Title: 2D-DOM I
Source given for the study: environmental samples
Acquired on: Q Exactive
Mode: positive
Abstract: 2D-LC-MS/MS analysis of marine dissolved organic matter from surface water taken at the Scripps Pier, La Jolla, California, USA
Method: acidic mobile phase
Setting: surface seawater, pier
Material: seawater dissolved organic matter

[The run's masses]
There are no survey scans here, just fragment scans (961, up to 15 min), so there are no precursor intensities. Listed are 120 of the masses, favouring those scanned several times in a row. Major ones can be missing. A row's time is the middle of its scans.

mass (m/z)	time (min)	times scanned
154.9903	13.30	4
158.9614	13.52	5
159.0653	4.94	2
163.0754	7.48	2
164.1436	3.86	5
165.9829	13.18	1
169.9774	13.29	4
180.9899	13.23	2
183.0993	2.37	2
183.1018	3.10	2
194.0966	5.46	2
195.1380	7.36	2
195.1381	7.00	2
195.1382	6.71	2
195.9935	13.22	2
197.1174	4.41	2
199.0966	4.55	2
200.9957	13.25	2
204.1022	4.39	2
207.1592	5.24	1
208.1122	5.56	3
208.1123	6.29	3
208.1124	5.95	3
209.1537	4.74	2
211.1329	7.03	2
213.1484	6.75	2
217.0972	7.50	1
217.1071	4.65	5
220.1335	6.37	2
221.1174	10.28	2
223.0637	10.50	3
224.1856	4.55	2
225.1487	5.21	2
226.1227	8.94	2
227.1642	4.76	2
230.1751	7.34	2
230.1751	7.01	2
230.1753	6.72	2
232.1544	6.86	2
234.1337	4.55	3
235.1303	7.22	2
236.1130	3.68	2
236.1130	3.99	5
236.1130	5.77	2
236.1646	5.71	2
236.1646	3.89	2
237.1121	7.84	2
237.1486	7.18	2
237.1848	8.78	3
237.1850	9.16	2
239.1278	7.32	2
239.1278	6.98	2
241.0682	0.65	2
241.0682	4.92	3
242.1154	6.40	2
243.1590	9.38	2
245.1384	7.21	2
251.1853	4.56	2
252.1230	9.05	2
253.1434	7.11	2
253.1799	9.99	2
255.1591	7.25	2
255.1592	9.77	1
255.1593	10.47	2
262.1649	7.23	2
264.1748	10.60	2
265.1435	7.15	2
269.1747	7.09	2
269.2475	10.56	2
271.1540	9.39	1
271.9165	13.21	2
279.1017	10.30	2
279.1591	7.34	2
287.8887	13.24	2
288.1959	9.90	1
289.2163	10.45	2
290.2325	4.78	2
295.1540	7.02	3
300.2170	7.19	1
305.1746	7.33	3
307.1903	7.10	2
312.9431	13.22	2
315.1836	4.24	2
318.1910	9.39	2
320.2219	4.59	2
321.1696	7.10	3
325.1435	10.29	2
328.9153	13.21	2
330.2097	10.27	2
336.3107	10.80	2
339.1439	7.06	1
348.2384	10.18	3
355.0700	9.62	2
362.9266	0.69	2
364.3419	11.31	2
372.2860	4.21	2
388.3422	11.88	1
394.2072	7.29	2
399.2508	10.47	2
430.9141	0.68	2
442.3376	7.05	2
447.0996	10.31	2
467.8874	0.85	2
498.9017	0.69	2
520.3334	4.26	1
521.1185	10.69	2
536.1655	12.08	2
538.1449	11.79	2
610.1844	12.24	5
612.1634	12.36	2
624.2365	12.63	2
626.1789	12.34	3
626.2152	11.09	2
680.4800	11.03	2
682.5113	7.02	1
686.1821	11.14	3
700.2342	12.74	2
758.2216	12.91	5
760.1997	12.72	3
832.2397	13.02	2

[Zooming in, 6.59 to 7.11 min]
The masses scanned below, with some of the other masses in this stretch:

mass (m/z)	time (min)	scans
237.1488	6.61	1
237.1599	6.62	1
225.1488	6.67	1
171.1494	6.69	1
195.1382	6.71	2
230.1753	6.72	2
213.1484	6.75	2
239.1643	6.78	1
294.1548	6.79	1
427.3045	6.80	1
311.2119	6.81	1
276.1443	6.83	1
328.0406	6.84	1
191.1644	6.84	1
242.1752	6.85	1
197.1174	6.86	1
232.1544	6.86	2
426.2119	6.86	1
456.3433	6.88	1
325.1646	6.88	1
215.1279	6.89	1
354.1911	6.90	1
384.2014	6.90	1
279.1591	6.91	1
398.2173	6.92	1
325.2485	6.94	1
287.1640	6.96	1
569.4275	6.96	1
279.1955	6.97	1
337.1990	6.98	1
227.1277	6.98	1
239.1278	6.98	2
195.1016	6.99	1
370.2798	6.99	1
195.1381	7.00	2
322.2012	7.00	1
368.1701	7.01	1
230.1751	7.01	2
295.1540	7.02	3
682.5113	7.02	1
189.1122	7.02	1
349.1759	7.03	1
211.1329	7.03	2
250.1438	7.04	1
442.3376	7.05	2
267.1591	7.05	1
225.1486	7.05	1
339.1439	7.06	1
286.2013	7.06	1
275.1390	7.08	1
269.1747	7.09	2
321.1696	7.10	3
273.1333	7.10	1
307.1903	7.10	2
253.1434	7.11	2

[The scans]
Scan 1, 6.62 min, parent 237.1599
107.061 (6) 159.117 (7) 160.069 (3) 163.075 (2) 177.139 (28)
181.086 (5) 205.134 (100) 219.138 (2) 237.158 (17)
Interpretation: Ion C13H21N2O2+, likely [M+H]+ of C13H20N2O2; structure open. (p = 0.88).
Assigned peaks:
  107.061 = C6H7N2+
  159.117 = C12H15+ (CH6N2O2 lost)
  177.139 = C11H17N2+ (C2H4O2 lost)
  205.134 = C12H17N2O+ (CH4O lost)
  237.158 = C13H21N2O2+ (precursor)

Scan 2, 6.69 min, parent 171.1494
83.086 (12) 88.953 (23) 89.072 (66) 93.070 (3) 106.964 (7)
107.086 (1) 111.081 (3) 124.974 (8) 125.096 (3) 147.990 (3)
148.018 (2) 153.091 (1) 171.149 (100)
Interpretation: Ion C9H19N2O+, likely [M+H]+ of C9H18N2O; structure open. (p = 0.81).
Assigned peaks:
  83.086 = C6H11+ (C3H8N2O lost)
  89.072 = C3H9N2O+ (C6H10 lost)
  111.081 = C7H11O+ (C2H8N2 lost)
  125.096 = C8H13O+ (CH6N2 lost)
  171.149 = C9H19N2O+ (precursor)

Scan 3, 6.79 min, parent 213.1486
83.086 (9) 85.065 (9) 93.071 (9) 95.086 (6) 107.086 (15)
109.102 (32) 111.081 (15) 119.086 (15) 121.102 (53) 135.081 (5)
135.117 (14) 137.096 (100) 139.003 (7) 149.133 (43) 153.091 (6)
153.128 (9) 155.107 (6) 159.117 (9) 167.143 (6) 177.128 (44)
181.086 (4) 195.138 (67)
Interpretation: Ion C12H21O3+, likely [M+H]+ of C12H20O3; structure open. (p = 0.94).
Assigned peaks:
  83.086 = C6H11+
  85.065 = C5H9O+
  93.071 = C7H9+
  95.086 = C7H11+
  107.086 = C8H11+
  109.102 = C8H13+
  111.081 = C7H11O+
  119.086 = C9H11+
  121.102 = C9H13+ (C3H8O3 lost)
  135.081 = C9H11O+
  135.117 = C10H15+ (C2H6O3 lost)
  137.096 = C9H13O+ (C3H8O2 lost)
  149.133 = C11H17+ (CH2O2 + H2O lost)
  153.091 = C9H13O2+ (C3H8O lost)
  153.128 = C10H17O+ (C2H4O2 lost)
  155.107 = C9H15O2+ (C3H6O lost)
  159.117 = C12H15+ (3 H2O lost)
  167.143 = C11H19O+ (CH2O2 lost)
  177.128 = C12H17O+ (2 H2O lost)
  195.138 = C12H19O2+ (H2O lost)

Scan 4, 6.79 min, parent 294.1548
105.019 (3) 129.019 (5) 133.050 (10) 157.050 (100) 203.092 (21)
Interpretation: Level 2: Triethyl citrate | C12H20O7 | [M+NH4]+ | CCOC(=O)CC(O)(CC(=O)OCC)C(=O)OCC. (Organic acids and derivatives / Carboxylic acids and derivatives).
Assigned peaks:
  105.019 = C3H5O4+
  129.019 = C5H5O4+
  133.050 = C5H9O4+
  157.050 = C7H9O4+
  203.092 = C9H15O5+ (C3H9NO2 lost)

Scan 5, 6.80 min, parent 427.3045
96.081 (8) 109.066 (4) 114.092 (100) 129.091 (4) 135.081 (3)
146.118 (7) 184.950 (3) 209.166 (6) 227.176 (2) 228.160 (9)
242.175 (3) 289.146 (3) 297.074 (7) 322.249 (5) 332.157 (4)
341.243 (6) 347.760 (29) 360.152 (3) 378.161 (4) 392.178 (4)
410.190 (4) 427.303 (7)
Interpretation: By mass alone: 146.118 C7H16NO2+, 114.092 C6H12NO+, 96.081 C6H10N+.

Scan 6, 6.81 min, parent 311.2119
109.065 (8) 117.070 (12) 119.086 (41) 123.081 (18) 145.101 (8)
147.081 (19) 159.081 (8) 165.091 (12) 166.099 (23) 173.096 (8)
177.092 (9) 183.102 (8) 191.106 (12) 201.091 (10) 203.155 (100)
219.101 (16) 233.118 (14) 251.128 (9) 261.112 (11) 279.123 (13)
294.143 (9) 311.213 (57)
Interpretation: Tentative composition C20H27N2O+. (p = 0.84).
Assigned peaks:
  109.065 = C7H9O+
  117.070 = C9H9+
  119.086 = C9H11+
  123.081 = C8H11O+
  145.101 = C11H13+
  147.081 = C10H11O+
  159.081 = C11H11O+
  173.096 = C12H13O+
  203.155 = C13H19N2+
  311.213 = C20H27N2O+ (precursor)

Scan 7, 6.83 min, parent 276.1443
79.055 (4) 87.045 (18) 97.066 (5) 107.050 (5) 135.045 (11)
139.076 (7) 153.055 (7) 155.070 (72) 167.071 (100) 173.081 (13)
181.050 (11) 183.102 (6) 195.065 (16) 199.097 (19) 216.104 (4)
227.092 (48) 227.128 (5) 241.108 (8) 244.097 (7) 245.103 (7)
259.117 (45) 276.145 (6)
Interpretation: Ion C12H22NO6+, likely [M+NH4]+ of C12H18O6; structure open. (p = 0.97).
Assigned peaks:
  79.055 = C6H7+
  87.045 = C4H7O2+
  97.066 = C6H9O+
  107.050 = C7H7O+
  135.045 = C8H7O2+
  139.076 = C8H11O2+
  155.070 = C8H11O3+
  167.071 = C9H11O3+
  173.081 = C8H13O4+
  181.050 = C9H9O4+
  183.102 = C10H15O3+ (C2H7NO3 lost)
  195.065 = C10H11O4+
  199.097 = C10H15O4+ (C2H7NO2 lost)
  227.092 = C11H15O5+
  241.108 = C12H17O5+ (H2O + NH3 lost)
  245.103 = C11H17O6+ (CH5N lost)
  259.117 = C12H19O6+ (NH3 lost)
  276.145 = C12H22NO6+ (precursor)

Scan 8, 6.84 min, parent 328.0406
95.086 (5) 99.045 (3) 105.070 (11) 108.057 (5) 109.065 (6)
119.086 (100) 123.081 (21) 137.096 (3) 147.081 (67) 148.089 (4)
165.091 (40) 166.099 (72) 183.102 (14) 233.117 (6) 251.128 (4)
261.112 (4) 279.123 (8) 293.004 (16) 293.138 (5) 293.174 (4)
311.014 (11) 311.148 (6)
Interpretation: Neutral losses: NH3 to 311.014, H2O + NH3 to 293.004. By mass alone: 123.081 C8H11O+, 119.086 C9H11+, 109.065 C7H9O+, 105.070 C8H9+. Tentative formulas, best first: C14H15ClNO4S+ 0.42.

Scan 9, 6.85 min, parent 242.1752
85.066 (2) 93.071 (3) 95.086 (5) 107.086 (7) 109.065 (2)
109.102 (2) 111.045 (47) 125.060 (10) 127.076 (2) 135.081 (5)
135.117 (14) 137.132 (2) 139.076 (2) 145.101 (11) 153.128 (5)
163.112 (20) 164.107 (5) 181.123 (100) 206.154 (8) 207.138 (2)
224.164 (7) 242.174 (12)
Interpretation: The ion is C13H24NO3+. (p = 1.00).
Assigned peaks:
  95.086 = C7H11+
  107.086 = C8H11+
  111.045 = C6H7O2+
  125.060 = C7H9O2+
  135.117 = C10H15+
  145.101 = C11H13+
  153.128 = C10H17O+ (C3H7NO2 lost)
  163.112 = C11H15O+
  164.107 = C10H14NO+
  181.123 = C11H17O2+ (C2H7NO lost)
  206.154 = C13H20NO+ (2 H2O lost)
  224.164 = C13H22NO2+ (H2O lost)
  242.174 = C13H24NO3+ (precursor)

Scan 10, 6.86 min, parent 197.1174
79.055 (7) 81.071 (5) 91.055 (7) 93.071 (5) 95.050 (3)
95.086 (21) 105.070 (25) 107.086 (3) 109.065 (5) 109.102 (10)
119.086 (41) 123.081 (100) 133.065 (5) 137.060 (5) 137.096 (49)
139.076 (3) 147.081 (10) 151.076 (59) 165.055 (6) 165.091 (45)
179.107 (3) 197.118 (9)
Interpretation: The ion is C11H17O3+. (p = 1.00).
Assigned peaks:
  79.055 = C6H7+
  81.071 = C6H9+
  91.055 = C7H7+
  93.071 = C7H9+
  95.086 = C7H11+
  105.070 = C8H9+ (C3H8O3 lost)
  109.065 = C7H9O+ (C4H8O2 lost)
  109.102 = C8H13+ (C3H4O3 lost)
  119.086 = C9H11+ (C2H6O3 lost)
  123.081 = C8H11O+ (C3H6O2 lost)
  133.065 = C9H9O+
  137.060 = C8H9O2+ (C3H8O lost)
  137.096 = C9H13O+ (C2H4O2 lost)
  147.081 = C10H11O+
  151.076 = C9H11O2+ (C2H6O lost)
  165.091 = C10H13O2+ (CH4O lost)
  197.118 = C11H17O3+ (precursor)

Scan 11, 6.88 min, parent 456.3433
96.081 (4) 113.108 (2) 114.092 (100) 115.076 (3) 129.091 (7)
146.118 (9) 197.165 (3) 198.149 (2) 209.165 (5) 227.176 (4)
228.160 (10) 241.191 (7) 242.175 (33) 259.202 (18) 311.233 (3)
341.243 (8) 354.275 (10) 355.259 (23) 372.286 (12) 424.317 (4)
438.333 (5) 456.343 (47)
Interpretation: Ion C24H46N3O5+, likely [M+H]+ of C24H45N3O5; structure open. (p = 0.98). Class: Fatty Acyls.
Assigned peaks:
  114.092 = C6H12NO+
  129.091 = C7H13O2+
  146.118 = C7H16NO2+
  209.165 = C12H21N2O+
  227.176 = C12H23N2O2+
  228.160 = C12H22NO3+
  241.191 = C13H25N2O2+
  242.175 = C13H24NO3+
  259.202 = C13H27N2O3+
  341.243 = C18H33N2O4+
  354.275 = C19H36N3O3+
  355.259 = C19H35N2O4+
  372.286 = C19H38N3O4+ (C5H8O lost)
  438.333 = C24H44N3O4+ (H2O lost)
  456.343 = C24H46N3O5+ (precursor)

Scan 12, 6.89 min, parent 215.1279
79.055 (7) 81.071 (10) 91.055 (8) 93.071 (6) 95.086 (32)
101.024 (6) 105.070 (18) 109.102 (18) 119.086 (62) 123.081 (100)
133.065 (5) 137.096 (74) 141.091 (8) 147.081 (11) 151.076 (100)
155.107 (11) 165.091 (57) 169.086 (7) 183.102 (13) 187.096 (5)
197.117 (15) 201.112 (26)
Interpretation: The ion is C11H19O4+. (p = 1.00).
Assigned peaks:
  79.055 = C6H7+
  81.071 = C6H9+
  91.055 = C7H7+
  93.071 = C7H9+
  95.086 = C7H11+
  101.024 = C4H5O3+
  105.070 = C8H9+
  109.102 = C8H13+
  119.086 = C9H11+
  123.081 = C8H11O+ (C3H8O3 lost)
  133.065 = C9H9O+
  137.096 = C9H13O+ (C2H6O3 lost)
  141.091 = C8H13O2+ (C3H6O2 lost)
  147.081 = C10H11O+
  151.076 = C9H11O2+
  155.107 = C9H15O2+ (C2H4O2 lost)
  165.091 = C10H13O2+
  169.086 = C9H13O3+ (C2H6O lost)
  183.102 = C10H15O3+ (CH4O lost)
  187.096 = C9H15O4+ (C2H4 lost)
  197.117 = C11H17O3+ (H2O lost)
  201.112 = C10H17O4+ (CH2 lost)

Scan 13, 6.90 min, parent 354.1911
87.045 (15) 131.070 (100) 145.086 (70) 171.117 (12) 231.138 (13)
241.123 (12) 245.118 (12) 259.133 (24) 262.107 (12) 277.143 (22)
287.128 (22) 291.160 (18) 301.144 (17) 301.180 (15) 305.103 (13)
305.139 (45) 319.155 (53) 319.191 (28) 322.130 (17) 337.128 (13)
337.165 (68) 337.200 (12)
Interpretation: Ion C18H28NO6+, likely [M+NH4]+ of C18H24O6; structure open. (p = 0.90).
Assigned peaks:
  87.045 = C4H7O2+
  131.070 = C6H11O3+
  145.086 = C7H13O3+
  171.117 = C13H15+
  231.138 = C15H19O2+
  241.123 = C16H17O2+
  245.118 = C15H17O3+
  259.133 = C16H19O3+
  277.143 = C16H21O4+ (C2H7NO2 lost)
  287.128 = C17H19O4+
  291.160 = C17H23O4+ (CH5NO2 lost)
  301.144 = C18H21O4+ (2 H2O + NH3 lost)
  305.139 = C17H21O5+
  319.155 = C18H23O5+ (H2O + NH3 lost)
  337.165 = C18H25O6+ (NH3 lost)

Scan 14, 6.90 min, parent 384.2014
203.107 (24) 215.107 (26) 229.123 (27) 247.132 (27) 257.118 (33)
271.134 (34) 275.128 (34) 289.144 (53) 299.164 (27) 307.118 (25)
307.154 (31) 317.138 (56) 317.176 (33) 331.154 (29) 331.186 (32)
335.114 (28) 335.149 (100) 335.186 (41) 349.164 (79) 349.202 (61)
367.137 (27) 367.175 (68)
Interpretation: The ion is C19H30NO7+. (p = 1.00).
Assigned peaks:
  203.107 = C13H15O2+
  257.118 = C16H17O3+
  271.134 = C17H19O3+
  275.128 = C16H19O4+
  289.144 = C17H21O4+
  307.118 = C16H19O6+
  307.154 = C17H23O5+ (C2H7NO2 lost)
  317.138 = C18H21O5+
  331.154 = C19H23O5+ (2 H2O + NH3 lost)
  335.149 = C18H23O6+
  349.164 = C19H25O6+ (H2O + NH3 lost)
  367.175 = C19H27O7+ (NH3 lost)

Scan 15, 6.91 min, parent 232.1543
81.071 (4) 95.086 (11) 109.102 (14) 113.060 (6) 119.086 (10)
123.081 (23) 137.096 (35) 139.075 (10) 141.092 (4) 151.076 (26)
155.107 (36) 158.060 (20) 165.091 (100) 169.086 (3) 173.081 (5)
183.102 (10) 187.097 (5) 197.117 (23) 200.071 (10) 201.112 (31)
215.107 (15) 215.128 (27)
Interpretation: The ion is C11H22NO4+. (p = 1.00).
Assigned peaks:
  95.086 = C7H11+
  109.102 = C8H13+
  113.060 = C6H9O2+
  119.086 = C9H11+
  123.081 = C8H11O+
  137.096 = C9H13O+
  139.075 = C8H11O2+
  151.076 = C9H11O2+
  155.107 = C9H15O2+ (C2H7NO2 lost)
  165.091 = C10H13O2+
  173.081 = C8H13O4+ (C3H9N lost)
  183.102 = C10H15O3+
  187.097 = C9H15O4+ (C2H7N lost)
  197.117 = C11H17O3+ (H2O + NH3 lost)
  201.112 = C10H17O4+ (CH5N lost)
  215.128 = C11H19O4+ (NH3 lost)

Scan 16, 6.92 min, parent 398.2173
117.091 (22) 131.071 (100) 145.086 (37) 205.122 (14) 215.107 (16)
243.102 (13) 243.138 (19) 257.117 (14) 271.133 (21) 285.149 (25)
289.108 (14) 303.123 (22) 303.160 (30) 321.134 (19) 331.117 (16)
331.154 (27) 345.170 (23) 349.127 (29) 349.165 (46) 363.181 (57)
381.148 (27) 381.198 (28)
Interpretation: Ion C20H32NO7+, likely [M+NH4]+ of C20H28O7; structure open. (p = 0.99).
Ranked candidates for C20H28O7 [M+NH4]+:
  COC1(C(C)C)OC2CC3(C)OC(=CC3=O)C(C)C(O)C3OC(=O)C1(C)C23 31%
  other 69%
Assigned peaks:
  117.091 = C6H13O2+
  131.071 = C6H11O3+
  145.086 = C7H13O3+
  205.122 = C13H17O2+
  215.107 = C14H15O2+
  271.133 = C17H19O3+
  285.149 = C18H21O3+
  303.123 = C17H19O5+
  303.160 = C18H23O4+
  321.134 = C17H21O6+
  331.154 = C19H23O5+
  345.170 = C20H25O5+ (2 H2O + NH3 lost)
  349.165 = C19H25O6+
  363.181 = C20H27O6+ (H2O + NH3 lost)

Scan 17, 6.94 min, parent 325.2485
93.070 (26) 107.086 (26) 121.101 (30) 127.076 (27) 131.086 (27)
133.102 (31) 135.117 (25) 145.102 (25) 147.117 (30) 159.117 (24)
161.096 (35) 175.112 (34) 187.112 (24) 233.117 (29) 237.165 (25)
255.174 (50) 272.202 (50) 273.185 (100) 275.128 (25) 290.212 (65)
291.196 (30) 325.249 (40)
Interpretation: Tentative composition C18H33N2O3+. This spectrum alone may not be enough to confirm it. (p = 0.54).
Assigned peaks:
  93.070 = C7H9+
  107.086 = C8H11+
  121.101 = C9H13+
  127.076 = C7H11O2+
  131.086 = C10H11+
  133.102 = C10H13+
  135.117 = C10H15+
  145.102 = C11H13+
  147.117 = C11H15+
  159.117 = C12H15+
  161.096 = C11H13O+
  175.112 = C12H15O+
  272.202 = C18H26NO+ (2 H2O + NH3 lost)
  290.212 = C18H28NO2+ (H2O + NH3 lost)
  325.249 = C18H33N2O3+ (precursor)

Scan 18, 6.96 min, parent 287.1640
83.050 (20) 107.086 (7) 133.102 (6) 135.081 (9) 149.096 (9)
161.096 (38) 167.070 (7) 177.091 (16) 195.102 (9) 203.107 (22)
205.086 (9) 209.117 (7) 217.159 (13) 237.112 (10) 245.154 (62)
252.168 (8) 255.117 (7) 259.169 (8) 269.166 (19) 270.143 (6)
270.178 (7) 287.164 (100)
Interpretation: Tentative composition C18H23O3+. (p = 0.80).
Assigned peaks:
  83.050 = C5H7O+
  107.086 = C8H11+
  133.102 = C10H13+
  135.081 = C9H11O+
  149.096 = C10H13O+
  161.096 = C11H13O+
  167.070 = C9H11O3+
  177.091 = C11H13O2+
  195.102 = C11H15O3+ (C7H8 lost)
  203.107 = C13H15O2+ (C5H8O lost)
  205.086 = C12H13O3+ (C6H10 lost)
  209.117 = C12H17O3+ (C6H6 lost)
  217.159 = C15H21O+ (C3H2O2 lost)
  245.154 = C16H21O2+ (C2H2O lost)
  259.169 = C17H23O2+ (CO lost)
  287.164 = C18H23O3+ (precursor)

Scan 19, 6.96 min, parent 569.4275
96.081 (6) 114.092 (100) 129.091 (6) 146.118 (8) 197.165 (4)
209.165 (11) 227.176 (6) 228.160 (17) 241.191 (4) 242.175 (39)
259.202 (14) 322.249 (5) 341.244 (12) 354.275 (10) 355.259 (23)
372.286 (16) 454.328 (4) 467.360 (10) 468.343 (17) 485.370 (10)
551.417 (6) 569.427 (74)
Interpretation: Ion C30H57N4O6+, likely [M+H]+ of C30H56N4O6; structure open. (p = 0.99). Class: Fatty Acyls.
Ranked candidates for C30H56N4O6 [M+H]+:
  CCCCC(=O)NCCCCCC(=O)NCCCCCC(=O)NCCCCCC(=O)NCCCCCC(=O)OC (in silico) 14%
  other 86%
Assigned peaks:
  96.081 = C6H10N+
  114.092 = C6H12NO+
  129.091 = C7H13O2+
  146.118 = C7H16NO2+
  209.165 = C12H21N2O+
  227.176 = C12H23N2O2+
  228.160 = C12H22NO3+
  241.191 = C13H25N2O2+
  242.175 = C13H24NO3+
  259.202 = C13H27N2O3+
  322.249 = C18H32N3O2+
  341.244 = C18H33N2O4+
  354.275 = C19H36N3O3+
  355.259 = C19H35N2O4+
  372.286 = C19H38N3O4+
  467.360 = C25H47N4O4+
  468.343 = C25H46N3O5+
  485.370 = C25H49N4O5+ (C5H8O lost)
  551.417 = C30H55N4O5+ (H2O lost)
  569.427 = C30H57N4O6+ (precursor)

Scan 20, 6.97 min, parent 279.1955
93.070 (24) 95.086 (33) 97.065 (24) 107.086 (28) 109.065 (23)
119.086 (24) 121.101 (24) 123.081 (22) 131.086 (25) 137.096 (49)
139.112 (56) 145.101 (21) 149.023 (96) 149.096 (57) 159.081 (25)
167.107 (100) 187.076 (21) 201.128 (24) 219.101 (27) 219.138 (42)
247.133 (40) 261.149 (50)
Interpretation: The ion is C17H27O3+. (p = 0.99).
Assigned peaks:
  93.070 = C7H9+
  95.086 = C7H11+
  97.065 = C6H9O+
  107.086 = C8H11+
  109.065 = C7H9O+
  119.086 = C9H11+
  121.101 = C9H13+
  123.081 = C8H11O+
  131.086 = C10H11+
  137.096 = C9H13O+
  139.112 = C9H15O+
  145.101 = C11H13+
  149.096 = C10H13O+
  167.107 = C10H15O2+
  201.128 = C14H17O+
  219.138 = C14H19O2+ (C3H8O lost)

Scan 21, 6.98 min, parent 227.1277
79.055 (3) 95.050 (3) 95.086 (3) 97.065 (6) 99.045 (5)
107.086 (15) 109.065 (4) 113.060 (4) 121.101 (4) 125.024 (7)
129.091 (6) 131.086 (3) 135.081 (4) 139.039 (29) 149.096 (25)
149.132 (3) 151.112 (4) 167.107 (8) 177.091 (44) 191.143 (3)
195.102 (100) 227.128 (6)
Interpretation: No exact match. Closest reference: Methyl jasmonate, CCC=CCC1C(=O)CCC1CC(=O)OC ([M+H]+ 225.1485), shifted by +1.9793 (+O -CH2). Likely C12H18O4, observed as [M+H]+. The formula is firmer than the structure.
Assigned peaks:
  79.055 = C6H7+
  95.050 = C6H7O+
  95.086 = C7H11+
  97.065 = C6H9O+
  99.045 = C5H7O2+
  107.086 = C8H11+
  109.065 = C7H9O+
  113.060 = C6H9O2+
  121.101 = C9H13+
  131.086 = C10H11+
  135.081 = C9H11O+ (C3H8O3 lost)
  139.039 = C7H7O3+ (C5H12O lost)
  149.096 = C10H13O+ (C2H6O3 lost)
  149.132 = C11H17+ (CH2O4 lost)
  151.112 = C10H15O+ (C2H4O3 lost)
  167.107 = C10H15O2+ (C2H4O2 lost)
  177.091 = C11H13O2+
  195.102 = C11H15O3+ (CH4O lost)
  227.128 = C12H19O4+ (precursor)

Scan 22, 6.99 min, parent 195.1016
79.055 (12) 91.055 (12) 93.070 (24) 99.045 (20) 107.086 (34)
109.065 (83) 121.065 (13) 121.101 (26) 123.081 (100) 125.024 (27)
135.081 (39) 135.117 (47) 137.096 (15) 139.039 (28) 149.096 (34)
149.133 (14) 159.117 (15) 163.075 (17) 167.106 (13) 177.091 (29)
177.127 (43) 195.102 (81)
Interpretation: The ion is C11H15O3+. (p = 1.00).
Assigned peaks:
  79.055 = C6H7+
  91.055 = C7H7+
  93.070 = C7H9+
  99.045 = C5H7O2+ (C6H8O lost)
  107.086 = C8H11+ (C3H4O3 lost)
  109.065 = C7H9O+ (C4H6O2 lost)
  121.065 = C8H9O+ (C3H6O2 lost)
  121.101 = C9H13+ (C2H2O3 lost)
  123.081 = C8H11O+ (C3H4O2 lost)
  125.024 = C6H5O3+ (C5H10 lost)
  135.081 = C9H11O+ (C2H4O2 lost)
  137.096 = C9H13O+ (C2H2O2 lost)
  139.039 = C7H7O3+ (C4H8 lost)
  149.096 = C10H13O+ (CH2O2 lost)
  163.075 = C10H11O2+ (CH4O lost)
  167.106 = C10H15O2+ (CO lost)
  177.091 = C11H13O2+ (H2O lost)
  195.102 = C11H15O3+ (precursor)

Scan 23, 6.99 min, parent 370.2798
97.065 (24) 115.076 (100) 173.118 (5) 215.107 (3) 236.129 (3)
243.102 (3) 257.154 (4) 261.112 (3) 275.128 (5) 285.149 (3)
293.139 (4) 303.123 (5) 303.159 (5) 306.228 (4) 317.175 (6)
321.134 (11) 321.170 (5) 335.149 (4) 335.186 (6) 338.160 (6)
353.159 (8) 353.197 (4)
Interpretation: By mass alone: 115.076 C6H11O2+, 97.065 C6H9O+.

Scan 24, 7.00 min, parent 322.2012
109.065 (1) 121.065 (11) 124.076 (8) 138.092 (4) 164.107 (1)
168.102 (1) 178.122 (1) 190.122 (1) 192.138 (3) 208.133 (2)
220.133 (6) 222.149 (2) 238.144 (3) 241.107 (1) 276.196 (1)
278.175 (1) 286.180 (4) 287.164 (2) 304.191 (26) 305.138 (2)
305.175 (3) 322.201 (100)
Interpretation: The ion is C18H28NO4+. (p = 1.00).
Assigned peaks:
  109.065 = C7H9O+
  121.065 = C8H9O+
  124.076 = C7H10NO+
  138.092 = C8H12NO+
  164.107 = C10H14NO+
  168.102 = C9H14NO2+
  178.122 = C11H16NO+
  190.122 = C12H16NO+
  192.138 = C12H18NO+
  208.133 = C12H18NO2+
  220.133 = C13H18NO2+
  222.149 = C13H20NO2+
  238.144 = C13H20NO3+ (C5H8O lost)
  276.196 = C17H26NO2+ (CH2O2 lost)
  278.175 = C16H24NO3+ (C2H4O lost)
  286.180 = C18H24NO2+ (2 H2O lost)
  287.164 = C18H23O3+ (H2O + NH3 lost)
  304.191 = C18H26NO3+ (H2O lost)
  305.175 = C18H25O4+ (NH3 lost)
  322.201 = C18H28NO4+ (precursor)

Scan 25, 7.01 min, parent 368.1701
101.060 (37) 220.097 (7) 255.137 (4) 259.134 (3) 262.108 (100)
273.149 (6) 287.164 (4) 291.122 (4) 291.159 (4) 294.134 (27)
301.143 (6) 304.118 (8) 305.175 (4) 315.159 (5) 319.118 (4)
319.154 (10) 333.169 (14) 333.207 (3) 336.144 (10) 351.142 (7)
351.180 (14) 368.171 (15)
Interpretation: Tentative composition C18H26NO7+. (p = 0.62).
Assigned peaks:
  101.060 = C5H9O2+
  220.097 = C12H14NO3+
  262.108 = C14H16NO4+
  273.149 = C17H21O3+ (CH5NO4 lost)
  291.122 = C16H19O5+ (C2H7NO2 lost)
  291.159 = C17H23O4+ (CH3NO3 lost)
  294.134 = C15H20NO5+ (C3H6O2 lost)
  304.118 = C16H18NO5+
  336.144 = C17H22NO6+ (CH4O lost)
  368.171 = C18H26NO7+ (precursor)

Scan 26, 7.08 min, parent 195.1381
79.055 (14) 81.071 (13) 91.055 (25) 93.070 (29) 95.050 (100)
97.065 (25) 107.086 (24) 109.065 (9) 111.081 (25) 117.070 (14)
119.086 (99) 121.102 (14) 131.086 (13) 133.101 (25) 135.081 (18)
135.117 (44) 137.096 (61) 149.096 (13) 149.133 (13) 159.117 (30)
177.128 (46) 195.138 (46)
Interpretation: The ion is C12H19O2+. (p = 1.00).
Assigned peaks:
  79.055 = C6H7+
  81.071 = C6H9+
  91.055 = C7H7+
  93.070 = C7H9+
  95.050 = C6H7O+
  97.065 = C6H9O+ (C6H10O lost)
  107.086 = C8H11+ (C4H8O2 lost)
  109.065 = C7H9O+ (C5H10O lost)
  111.081 = C7H11O+ (C5H8O lost)
  117.070 = C9H9+
  119.086 = C9H11+ (C3H8O2 lost)
  121.102 = C9H13+ (C3H6O2 lost)
  131.086 = C10H11+
  133.101 = C10H13+ (C2H6O2 lost)
  135.081 = C9H11O+ (C3H8O lost)
  135.117 = C10H15+ (C2H4O2 lost)
  137.096 = C9H13O+ (C3H6O lost)
  149.096 = C10H13O+ (C2H6O lost)
  149.133 = C11H17+ (CH2O2 lost)
  159.117 = C12H15+ (2 H2O lost)
  177.128 = C12H17O+ (H2O lost)
  195.138 = C12H19O2+ (precursor)

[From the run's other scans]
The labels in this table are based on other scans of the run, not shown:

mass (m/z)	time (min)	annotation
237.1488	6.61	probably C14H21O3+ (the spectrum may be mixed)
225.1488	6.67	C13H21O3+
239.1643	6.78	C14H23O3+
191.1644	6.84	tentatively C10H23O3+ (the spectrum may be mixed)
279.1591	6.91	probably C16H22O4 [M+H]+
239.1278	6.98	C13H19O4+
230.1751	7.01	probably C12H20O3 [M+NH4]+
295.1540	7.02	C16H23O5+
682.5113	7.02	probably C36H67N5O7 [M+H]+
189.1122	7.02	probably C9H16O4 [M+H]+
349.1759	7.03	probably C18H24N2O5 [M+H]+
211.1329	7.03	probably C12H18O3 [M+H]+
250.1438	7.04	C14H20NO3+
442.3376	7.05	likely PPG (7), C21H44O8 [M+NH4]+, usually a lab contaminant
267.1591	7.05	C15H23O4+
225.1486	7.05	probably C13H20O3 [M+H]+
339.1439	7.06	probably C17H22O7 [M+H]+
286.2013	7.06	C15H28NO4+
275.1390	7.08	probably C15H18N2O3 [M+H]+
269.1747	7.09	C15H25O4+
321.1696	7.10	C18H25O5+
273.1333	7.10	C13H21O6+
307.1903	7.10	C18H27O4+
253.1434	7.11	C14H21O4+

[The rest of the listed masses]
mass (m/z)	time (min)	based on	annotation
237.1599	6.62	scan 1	probably C13H20N2O2 [M+H]+
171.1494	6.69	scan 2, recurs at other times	probably C9H18N2O [M+H]+ (perhaps background, or a peak's tail)
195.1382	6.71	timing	probably [M+H-H2O]+ of the molecule that gives 213.1484 (C12H20O3)
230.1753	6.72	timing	probably [M+NH4]+ of the molecule that gives 213.1484 (C12H20O3)
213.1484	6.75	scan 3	probably C12H20O3 [M+H]+
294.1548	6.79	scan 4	putatively Triethyl citrate, C12H20O7 [M+NH4]+, usually a lab contaminant
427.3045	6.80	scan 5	no label
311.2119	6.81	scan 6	tentatively C20H27N2O+
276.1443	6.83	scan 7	probably C12H18O6 [M+NH4]+
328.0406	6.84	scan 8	no label
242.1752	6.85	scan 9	C13H24NO3+
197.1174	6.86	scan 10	C11H17O3+
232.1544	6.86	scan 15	C11H22NO4+
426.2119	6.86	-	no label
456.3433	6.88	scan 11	probably C24H45N3O5 [M+H]+
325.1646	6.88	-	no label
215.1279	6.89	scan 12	C11H19O4+
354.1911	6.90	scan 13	probably C18H24O6 [M+NH4]+
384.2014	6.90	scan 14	C19H30NO7+
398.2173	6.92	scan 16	probably C20H28O7 [M+NH4]+
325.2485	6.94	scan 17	tentatively C18H33N2O3+
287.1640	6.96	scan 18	tentatively C18H23O3+
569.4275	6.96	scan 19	probably C30H56N4O6 [M+H]+
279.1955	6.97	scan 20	C17H27O3+
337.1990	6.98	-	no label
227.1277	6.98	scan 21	probably C12H18O4 [M+H]+
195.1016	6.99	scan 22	C11H15O3+
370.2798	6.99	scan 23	no label
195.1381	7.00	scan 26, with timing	probably [M+H-H2O]+ of the molecule that gives 230.1751 (C12H20O3)
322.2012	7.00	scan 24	C18H28NO4+
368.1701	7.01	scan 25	tentatively C18H26NO7+

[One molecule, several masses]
- At 6.75 min, 3 masses probably come from one molecule, C12H20O3: 213.1484 [M+H]+, 230.1753 [M+NH4]+ and 195.1382 [M+H-H2O]+.
- At 7.01 min, 2 masses probably come from one molecule, C12H20O3: 230.1751 [M+NH4]+ and 195.1381 [M+H-H2O]+.